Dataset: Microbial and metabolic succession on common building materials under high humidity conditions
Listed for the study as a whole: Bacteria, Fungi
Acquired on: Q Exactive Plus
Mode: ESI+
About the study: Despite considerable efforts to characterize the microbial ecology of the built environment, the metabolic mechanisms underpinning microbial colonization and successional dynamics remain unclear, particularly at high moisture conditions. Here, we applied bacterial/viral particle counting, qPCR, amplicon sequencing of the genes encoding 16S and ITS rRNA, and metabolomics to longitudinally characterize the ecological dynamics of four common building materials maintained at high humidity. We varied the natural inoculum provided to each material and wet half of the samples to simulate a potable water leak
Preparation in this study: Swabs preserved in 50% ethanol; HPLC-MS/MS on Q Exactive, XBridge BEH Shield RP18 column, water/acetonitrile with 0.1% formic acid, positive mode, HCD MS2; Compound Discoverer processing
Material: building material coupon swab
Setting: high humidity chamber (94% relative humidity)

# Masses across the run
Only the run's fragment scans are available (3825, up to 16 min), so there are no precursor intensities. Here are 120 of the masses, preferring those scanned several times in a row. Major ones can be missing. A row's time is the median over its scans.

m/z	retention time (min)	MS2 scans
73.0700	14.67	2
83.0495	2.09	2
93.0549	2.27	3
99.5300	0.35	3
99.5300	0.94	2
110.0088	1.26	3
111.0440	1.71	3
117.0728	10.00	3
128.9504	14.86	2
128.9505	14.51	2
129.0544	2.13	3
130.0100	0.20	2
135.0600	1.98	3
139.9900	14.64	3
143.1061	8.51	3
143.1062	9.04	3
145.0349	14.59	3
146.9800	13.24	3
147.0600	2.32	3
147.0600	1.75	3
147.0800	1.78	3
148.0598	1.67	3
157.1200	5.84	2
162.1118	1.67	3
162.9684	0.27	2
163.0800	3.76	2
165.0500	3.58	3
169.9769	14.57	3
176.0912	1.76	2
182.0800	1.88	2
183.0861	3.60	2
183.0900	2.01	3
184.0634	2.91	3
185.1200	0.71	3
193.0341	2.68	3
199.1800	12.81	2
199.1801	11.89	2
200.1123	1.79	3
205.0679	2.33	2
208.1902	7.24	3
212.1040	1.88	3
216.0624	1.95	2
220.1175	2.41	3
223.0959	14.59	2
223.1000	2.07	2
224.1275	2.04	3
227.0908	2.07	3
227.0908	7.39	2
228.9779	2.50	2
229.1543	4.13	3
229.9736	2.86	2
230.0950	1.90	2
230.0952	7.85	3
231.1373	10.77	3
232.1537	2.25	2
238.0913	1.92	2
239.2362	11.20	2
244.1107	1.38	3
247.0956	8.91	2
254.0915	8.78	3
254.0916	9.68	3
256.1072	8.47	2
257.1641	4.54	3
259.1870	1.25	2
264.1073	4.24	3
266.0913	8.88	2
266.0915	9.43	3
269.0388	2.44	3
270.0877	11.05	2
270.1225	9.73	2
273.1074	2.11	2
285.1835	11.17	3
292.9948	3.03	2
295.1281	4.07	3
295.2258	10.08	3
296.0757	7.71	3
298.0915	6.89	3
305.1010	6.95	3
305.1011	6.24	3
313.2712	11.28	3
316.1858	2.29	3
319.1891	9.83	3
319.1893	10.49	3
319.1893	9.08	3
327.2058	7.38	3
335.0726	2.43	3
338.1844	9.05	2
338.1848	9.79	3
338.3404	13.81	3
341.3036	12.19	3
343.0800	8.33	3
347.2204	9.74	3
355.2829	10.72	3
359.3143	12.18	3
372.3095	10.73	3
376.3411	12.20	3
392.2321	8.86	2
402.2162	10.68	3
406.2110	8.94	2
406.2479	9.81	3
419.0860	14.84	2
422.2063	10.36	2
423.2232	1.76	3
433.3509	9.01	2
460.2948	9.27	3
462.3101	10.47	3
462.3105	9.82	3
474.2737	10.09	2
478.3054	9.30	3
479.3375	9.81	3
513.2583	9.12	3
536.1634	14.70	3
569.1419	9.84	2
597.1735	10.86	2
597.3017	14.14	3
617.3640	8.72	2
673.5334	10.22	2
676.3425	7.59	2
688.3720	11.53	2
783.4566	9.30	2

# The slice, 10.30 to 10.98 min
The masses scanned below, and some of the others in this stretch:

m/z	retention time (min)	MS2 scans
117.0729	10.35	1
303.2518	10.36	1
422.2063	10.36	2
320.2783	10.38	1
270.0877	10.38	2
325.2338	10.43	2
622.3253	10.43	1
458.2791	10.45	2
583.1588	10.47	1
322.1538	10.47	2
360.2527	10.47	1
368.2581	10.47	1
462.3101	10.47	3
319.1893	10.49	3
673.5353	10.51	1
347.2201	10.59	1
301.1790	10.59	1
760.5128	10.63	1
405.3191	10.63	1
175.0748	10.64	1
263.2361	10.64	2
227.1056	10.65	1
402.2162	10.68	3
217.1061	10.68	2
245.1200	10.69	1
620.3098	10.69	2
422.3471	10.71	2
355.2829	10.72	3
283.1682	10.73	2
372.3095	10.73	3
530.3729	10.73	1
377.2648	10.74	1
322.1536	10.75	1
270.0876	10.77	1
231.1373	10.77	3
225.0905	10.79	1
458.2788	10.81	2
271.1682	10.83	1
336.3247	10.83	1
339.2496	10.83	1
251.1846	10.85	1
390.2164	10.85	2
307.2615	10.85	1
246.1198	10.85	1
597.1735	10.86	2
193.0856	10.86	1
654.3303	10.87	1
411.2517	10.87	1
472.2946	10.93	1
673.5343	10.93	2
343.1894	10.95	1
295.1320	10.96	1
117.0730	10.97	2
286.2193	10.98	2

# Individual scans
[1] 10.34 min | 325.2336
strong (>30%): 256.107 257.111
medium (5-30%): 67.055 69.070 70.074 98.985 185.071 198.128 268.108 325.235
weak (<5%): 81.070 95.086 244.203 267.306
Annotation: Ion formula C17H34NaO4+; adduct and structure open. Another ion of the same compound would help confirm this. Much of the strong signal is not assigned to this ion.

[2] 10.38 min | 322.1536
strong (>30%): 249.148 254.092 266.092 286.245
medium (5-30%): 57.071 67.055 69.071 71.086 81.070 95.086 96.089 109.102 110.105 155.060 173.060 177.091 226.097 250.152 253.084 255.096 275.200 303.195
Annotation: Ion formula probably C19H20N3O2+. A better scan would help confirm this. Confidence 0.73.
Ranked candidates for C19H19N3O2 [M+H]+: 26% C=CC(C)(C)c1[nH]c2ccccc2c1C=c1nc(O)c(=C)[nH]c1=O; 3% CC(C)=CCc1cccc2c3c([nH]c12)-c1nc(O)cc(=O)n1CC3 (in silico); 71% something else
Annotated peaks: 57.071 C4H9+; 67.055 C5H7+; 69.071 C5H9+; 71.086 C5H11+; 81.070 C6H9+; 95.086 C7H11+; 109.102 C8H13+; 155.060 C10H7N2+; 173.060 C11H9O2+; 177.091 C11H13O2+; 226.097 C13H12N3O+ (loss of C6H8O); 253.084 C14H11N3O2+•; 254.092 C14H12N3O2+ (loss of C5H8); 266.092 C15H12N3O2+ (loss of C4H8)

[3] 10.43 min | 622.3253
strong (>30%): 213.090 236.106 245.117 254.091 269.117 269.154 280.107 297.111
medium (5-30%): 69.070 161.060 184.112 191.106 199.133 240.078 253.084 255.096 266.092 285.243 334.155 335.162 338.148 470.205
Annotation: Ranked ion formulas (unconfirmed): C38H44N3O5+, score 0.10. Low-mass fragments fit 69.070 C5H9+.

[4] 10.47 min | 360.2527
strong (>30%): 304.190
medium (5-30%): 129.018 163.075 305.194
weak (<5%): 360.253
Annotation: Ion C22H34NO3+, likely [M+H]+ of C22H33NO3; structure open. Confidence 0.74.
Annotated peaks: 163.075 C10H11O2+; 304.190 C18H26NO3+ (loss of C4H8); 360.253 precursor

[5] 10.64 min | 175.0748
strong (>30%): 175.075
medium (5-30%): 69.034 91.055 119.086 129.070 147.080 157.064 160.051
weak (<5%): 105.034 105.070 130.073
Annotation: Ion formula C11H11O2+; adduct and structure open. Confidence 1.00.
Annotated peaks: 69.034 C4H5O+; 91.055 C7H7+ (loss of C4H4O2); 105.034 C7H5O+ (loss of C4H6O); 105.070 C8H9+ (loss of C3H2O2); 119.086 C9H11+ (loss of C2O2); 129.070 C10H9+ (loss of CH2O2); 147.080 C10H11O+ (loss of CO); 157.064 C11H9O+ (loss of H2O); 160.051 C10H8O2+•; 175.075 precursor

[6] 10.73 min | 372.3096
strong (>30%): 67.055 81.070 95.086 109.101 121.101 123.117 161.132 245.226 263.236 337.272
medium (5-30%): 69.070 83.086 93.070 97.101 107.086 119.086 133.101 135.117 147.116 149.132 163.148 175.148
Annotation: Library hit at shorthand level: MG 18:2 | C21H38O4 | [M+NH4]+. Belongs to monoacylglycerol.
Annotated peaks: 81.070 C6H9+; 83.086 C6H11+; 93.070 C7H9+; 95.086 C7H11+; 97.101 C7H13+; 107.086 C8H11+; 109.101 C8H13+; 119.086 C9H11+; 121.101 C9H13+; 123.117 C9H15+; 133.101 C10H13+; 135.117 C10H15+; 147.116 C11H15+; 149.132 C11H17+; 161.132 C12H17+; 163.148 C12H19+; 175.148 C13H19+; 245.226 C18H29+; 263.236 C18H31O+

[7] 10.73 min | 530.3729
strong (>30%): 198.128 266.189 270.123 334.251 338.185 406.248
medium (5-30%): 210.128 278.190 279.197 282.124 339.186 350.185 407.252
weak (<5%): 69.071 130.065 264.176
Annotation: Ion C34H48N3O2+, likely [M+H]+ of C34H47N3O2; structure open. Confidence 0.98. Likely class: Prenol lipids.
Annotated peaks: 69.071 C5H9+; 130.065 C9H8N+; 198.128 C14H16N+; 210.128 C15H16N+; 266.189 C19H24N+; 270.123 C15H16N3O2+; 278.190 C20H24N+; 279.197 C20H25N+•; 282.124 C16H16N3O2+; 350.185 C21H24N3O2+; 406.248 C25H32N3O2+

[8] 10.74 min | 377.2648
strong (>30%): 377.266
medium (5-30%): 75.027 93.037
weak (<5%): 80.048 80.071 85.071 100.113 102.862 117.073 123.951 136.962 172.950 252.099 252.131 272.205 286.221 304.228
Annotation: Elutes with scan 6, and the two masses fit one molecule, C21H38O4, as [M+NH4]+ there and [M+Na]+ here. The ion is then C21H38NaO4+.

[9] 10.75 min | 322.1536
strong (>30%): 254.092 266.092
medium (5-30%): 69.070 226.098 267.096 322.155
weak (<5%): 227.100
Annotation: Tentatively C=CC(C)(C)c1[nH]c2ccccc2c1C=c1nc(O)c(=C)[nH]c1=O (C19H19N3O2, [M+H]+). Confidence 0.68. Likely class: Indoles and derivatives.
Ranked candidates for C19H19N3O2 [M+H]+: 68% C=CC(C)(C)c1[nH]c2ccccc2c1C=c1nc(O)c(=C)[nH]c1=O; 32% something else
Annotated peaks: 69.070 C5H9+; 226.098 C13H12N3O+ (loss of C6H8O); 254.092 C14H12N3O2+ (loss of C5H8); 266.092 C15H12N3O2+ (loss of C4H8); 322.155 precursor

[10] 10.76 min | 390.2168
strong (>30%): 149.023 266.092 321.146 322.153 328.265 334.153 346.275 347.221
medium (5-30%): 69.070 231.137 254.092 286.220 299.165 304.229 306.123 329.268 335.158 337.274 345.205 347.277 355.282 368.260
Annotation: Ion C24H28N3O2+, likely [M+H]+ of C24H27N3O2; structure open.

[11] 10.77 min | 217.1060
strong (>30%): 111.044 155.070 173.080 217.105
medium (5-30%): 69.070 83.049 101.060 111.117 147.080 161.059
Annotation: Ranked ion formulas (unconfirmed): C10H17O5+, score 0.90. If right, neutral C10H16O5, [M+H]+. Under C10H17O5+: peaks explained: 173.080 C8H13O4+, 155.070 C8H11O3+, 111.117 C8H15+, 111.044 C6H7O2+, 101.060 C5H9O2+, 83.049 C5H7O+, 69.070 C5H9+.

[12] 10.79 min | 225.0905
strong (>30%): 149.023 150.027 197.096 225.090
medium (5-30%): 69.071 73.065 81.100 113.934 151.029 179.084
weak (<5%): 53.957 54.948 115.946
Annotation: Ion formula C15H13O2+; adduct and structure open. Another ion of the same compound would help confirm this. Much of the strong signal is not assigned to this ion.

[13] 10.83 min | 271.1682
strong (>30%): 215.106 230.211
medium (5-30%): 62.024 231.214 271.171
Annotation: Ion formula C18H23O2+; adduct and structure open. Much of the strong signal is not assigned to this ion.

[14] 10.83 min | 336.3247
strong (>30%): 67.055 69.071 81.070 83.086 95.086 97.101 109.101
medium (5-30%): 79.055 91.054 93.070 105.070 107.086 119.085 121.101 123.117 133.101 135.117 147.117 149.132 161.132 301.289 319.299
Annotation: Ion formula C22H42NO+; adduct and structure open. Confidence 0.97.
Annotated peaks: 67.055 C5H7+; 69.071 C5H9+; 79.055 C6H7+; 81.070 C6H9+; 83.086 C6H11+; 91.054 C7H7+; 93.070 C7H9+; 95.086 C7H11+; 97.101 C7H13+; 105.070 C8H9+; 107.086 C8H11+; 109.101 C8H13+; 119.085 C9H11+; 121.101 C9H13+; 123.117 C9H15+; 133.101 C10H13+; 135.117 C10H15+; 147.117 C11H15+; 149.132 C11H17+; 161.132 C12H17+; 301.289 C22H37+ (loss of H2O + NH3); 319.299 C22H39O+ (loss of NH3)

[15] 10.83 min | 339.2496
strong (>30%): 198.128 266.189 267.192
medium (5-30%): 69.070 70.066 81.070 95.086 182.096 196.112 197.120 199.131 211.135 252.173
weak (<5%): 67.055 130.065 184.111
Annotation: Low-mass fragments fit 95.086 C7H11+, 81.070 C6H9+, 70.066 C4H8N+, 69.070 C5H9+.

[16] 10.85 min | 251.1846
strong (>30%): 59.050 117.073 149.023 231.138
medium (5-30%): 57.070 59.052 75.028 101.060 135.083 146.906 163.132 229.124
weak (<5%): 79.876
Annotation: Low-mass fragments fit 59.050 C3H7O+, 57.070 C4H9+.

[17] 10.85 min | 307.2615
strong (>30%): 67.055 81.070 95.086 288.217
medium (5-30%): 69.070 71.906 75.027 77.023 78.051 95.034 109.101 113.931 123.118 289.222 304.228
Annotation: Ion formula C20H35O2+; adduct and structure open. Confidence 1.00.
Annotated peaks: 67.055 C5H7+; 69.070 C5H9+; 81.070 C6H9+; 95.086 C7H11+; 109.101 C8H13+; 123.118 C9H15+

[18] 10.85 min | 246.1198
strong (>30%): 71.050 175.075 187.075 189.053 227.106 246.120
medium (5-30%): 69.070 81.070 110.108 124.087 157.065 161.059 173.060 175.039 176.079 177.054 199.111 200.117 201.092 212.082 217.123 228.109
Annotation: Ion formula probably C15H17O3+. What was isolated is the M+1 isotope of that ion. Confidence 0.59.

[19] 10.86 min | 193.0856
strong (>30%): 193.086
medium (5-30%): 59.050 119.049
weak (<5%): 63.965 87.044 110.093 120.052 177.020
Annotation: Ion C11H13O3+, likely [M+H]+ of C11H12O3; structure open. Confidence 0.82.
Annotated peaks: 59.050 C3H7O+; 87.044 C4H7O2+; 119.049 C8H7O+ (loss of C3H6O2); 193.086 precursor

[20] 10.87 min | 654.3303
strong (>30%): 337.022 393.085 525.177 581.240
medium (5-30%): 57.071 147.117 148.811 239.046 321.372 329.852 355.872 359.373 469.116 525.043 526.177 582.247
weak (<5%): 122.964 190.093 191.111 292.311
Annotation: Ion formula probably C33H54NO8P2+.

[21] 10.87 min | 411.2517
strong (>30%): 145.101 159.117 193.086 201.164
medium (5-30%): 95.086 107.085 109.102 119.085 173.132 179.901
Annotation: Ion formula probably C26H35O4+. Confidence 0.68.
Annotated peaks: 95.086 C7H11+; 107.085 C8H11+; 109.102 C8H13+; 119.085 C9H11+; 145.101 C11H13+; 159.117 C12H15+; 173.132 C13H17+; 193.086 C11H13O3+; 201.164 C15H21+

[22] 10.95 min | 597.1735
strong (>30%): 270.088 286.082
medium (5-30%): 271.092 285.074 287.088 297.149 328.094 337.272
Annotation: Ion formula probably C34H29O10+. Confidence 0.58.
Annotated peaks: 270.088 C16H14O4+•; 286.082 C16H14O5+•; 297.149 C19H21O3+

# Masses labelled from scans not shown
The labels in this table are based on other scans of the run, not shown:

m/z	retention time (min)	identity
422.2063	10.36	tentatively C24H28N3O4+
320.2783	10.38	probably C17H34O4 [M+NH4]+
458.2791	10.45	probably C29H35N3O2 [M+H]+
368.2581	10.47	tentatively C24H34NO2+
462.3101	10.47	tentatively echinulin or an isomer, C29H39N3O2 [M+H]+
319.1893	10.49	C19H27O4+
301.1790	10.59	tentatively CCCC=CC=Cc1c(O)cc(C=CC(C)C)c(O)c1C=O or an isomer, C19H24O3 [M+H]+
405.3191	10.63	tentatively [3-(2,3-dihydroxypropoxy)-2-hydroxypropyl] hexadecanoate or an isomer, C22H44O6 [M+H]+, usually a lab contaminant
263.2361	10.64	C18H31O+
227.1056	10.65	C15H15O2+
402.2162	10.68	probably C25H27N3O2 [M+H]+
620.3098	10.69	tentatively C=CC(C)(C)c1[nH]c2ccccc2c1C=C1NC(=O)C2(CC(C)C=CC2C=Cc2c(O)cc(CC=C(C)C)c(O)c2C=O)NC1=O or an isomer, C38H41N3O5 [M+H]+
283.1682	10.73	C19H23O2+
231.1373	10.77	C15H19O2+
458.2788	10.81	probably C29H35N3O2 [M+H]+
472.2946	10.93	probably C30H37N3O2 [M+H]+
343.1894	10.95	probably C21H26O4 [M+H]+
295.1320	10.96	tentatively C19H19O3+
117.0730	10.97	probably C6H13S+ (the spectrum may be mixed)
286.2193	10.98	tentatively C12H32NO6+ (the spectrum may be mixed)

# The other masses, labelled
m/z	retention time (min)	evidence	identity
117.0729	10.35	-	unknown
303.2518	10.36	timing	probably [M+H]+ of the molecule that gives 320.2783 (C17H34O4)
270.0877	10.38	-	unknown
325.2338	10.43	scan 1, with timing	probably [M+Na]+ of the molecule that gives 320.2783 (C17H34O4)
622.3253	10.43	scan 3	unknown
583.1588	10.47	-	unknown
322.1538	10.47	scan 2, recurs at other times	tentatively C19H20N3O2+ (perhaps background, or a peak's tail)
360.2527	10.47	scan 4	probably C22H33NO3 [M+H]+
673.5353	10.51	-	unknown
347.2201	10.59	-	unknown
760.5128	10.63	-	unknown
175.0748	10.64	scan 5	C11H11O2+
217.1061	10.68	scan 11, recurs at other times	unknown (perhaps background, or a peak's tail)
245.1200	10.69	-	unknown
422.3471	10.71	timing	probably [M+NH4]+ of the molecule that gives 405.3191 (C22H44O6), usually a lab contaminant
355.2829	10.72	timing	probably [M+H]+ of the molecule that gives 372.3095 (putatively MG 18:2)
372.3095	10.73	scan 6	putatively MG 18:2, C21H38O4 [M+NH4]+
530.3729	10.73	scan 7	probably C34H47N3O2 [M+H]+
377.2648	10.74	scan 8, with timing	probably [M+Na]+ of the molecule that gives 372.3095 (putatively MG 18:2)
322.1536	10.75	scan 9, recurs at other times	tentatively C=CC(C)(C)c1[nH]c2ccccc2c1C=c1nc(O)c(=C)[nH]c1=O, C19H19N3O2 [M+H]+ (perhaps background, or a peak's tail)
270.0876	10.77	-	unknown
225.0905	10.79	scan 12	probably C15H13O2+ (the spectrum may be mixed)
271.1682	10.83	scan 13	probably C18H23O2+ (the spectrum may be mixed)
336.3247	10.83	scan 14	C22H42NO+
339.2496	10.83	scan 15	unknown
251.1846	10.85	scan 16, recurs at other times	unknown (perhaps background, or a peak's tail)
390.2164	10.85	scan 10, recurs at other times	probably C24H27N3O2 [M+H]+ (perhaps background, or a peak's tail)
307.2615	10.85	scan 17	C20H35O2+
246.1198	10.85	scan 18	perhaps an isotope peak of C15H17O3+
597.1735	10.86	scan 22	tentatively C34H29O10+
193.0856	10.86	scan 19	probably C11H12O3 [M+H]+
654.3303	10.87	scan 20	tentatively C33H54NO8P2+
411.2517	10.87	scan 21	tentatively C26H35O4+
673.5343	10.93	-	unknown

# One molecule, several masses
- At 10.38 min, 3 masses probably come from one molecule, C17H34O4: 320.2783 [M+NH4]+, 303.2518 [M+H]+ and 325.2338 [M+Na]+.
- At 10.63 min, 2 masses probably come from one molecule, tentatively [3-(2,3-dihydroxypropoxy)-2-hydroxypropyl] hexadecanoate or an isomer (C22H44O6), usually a lab contaminant: 405.3191 [M+H]+ and 422.3471 [M+NH4]+.
- At 10.73 min, 3 masses probably come from one molecule, putatively MG 18:2 (C21H38O4): 372.3095 [M+NH4]+, 355.2829 [M+H]+ and 377.2648 [M+Na]+.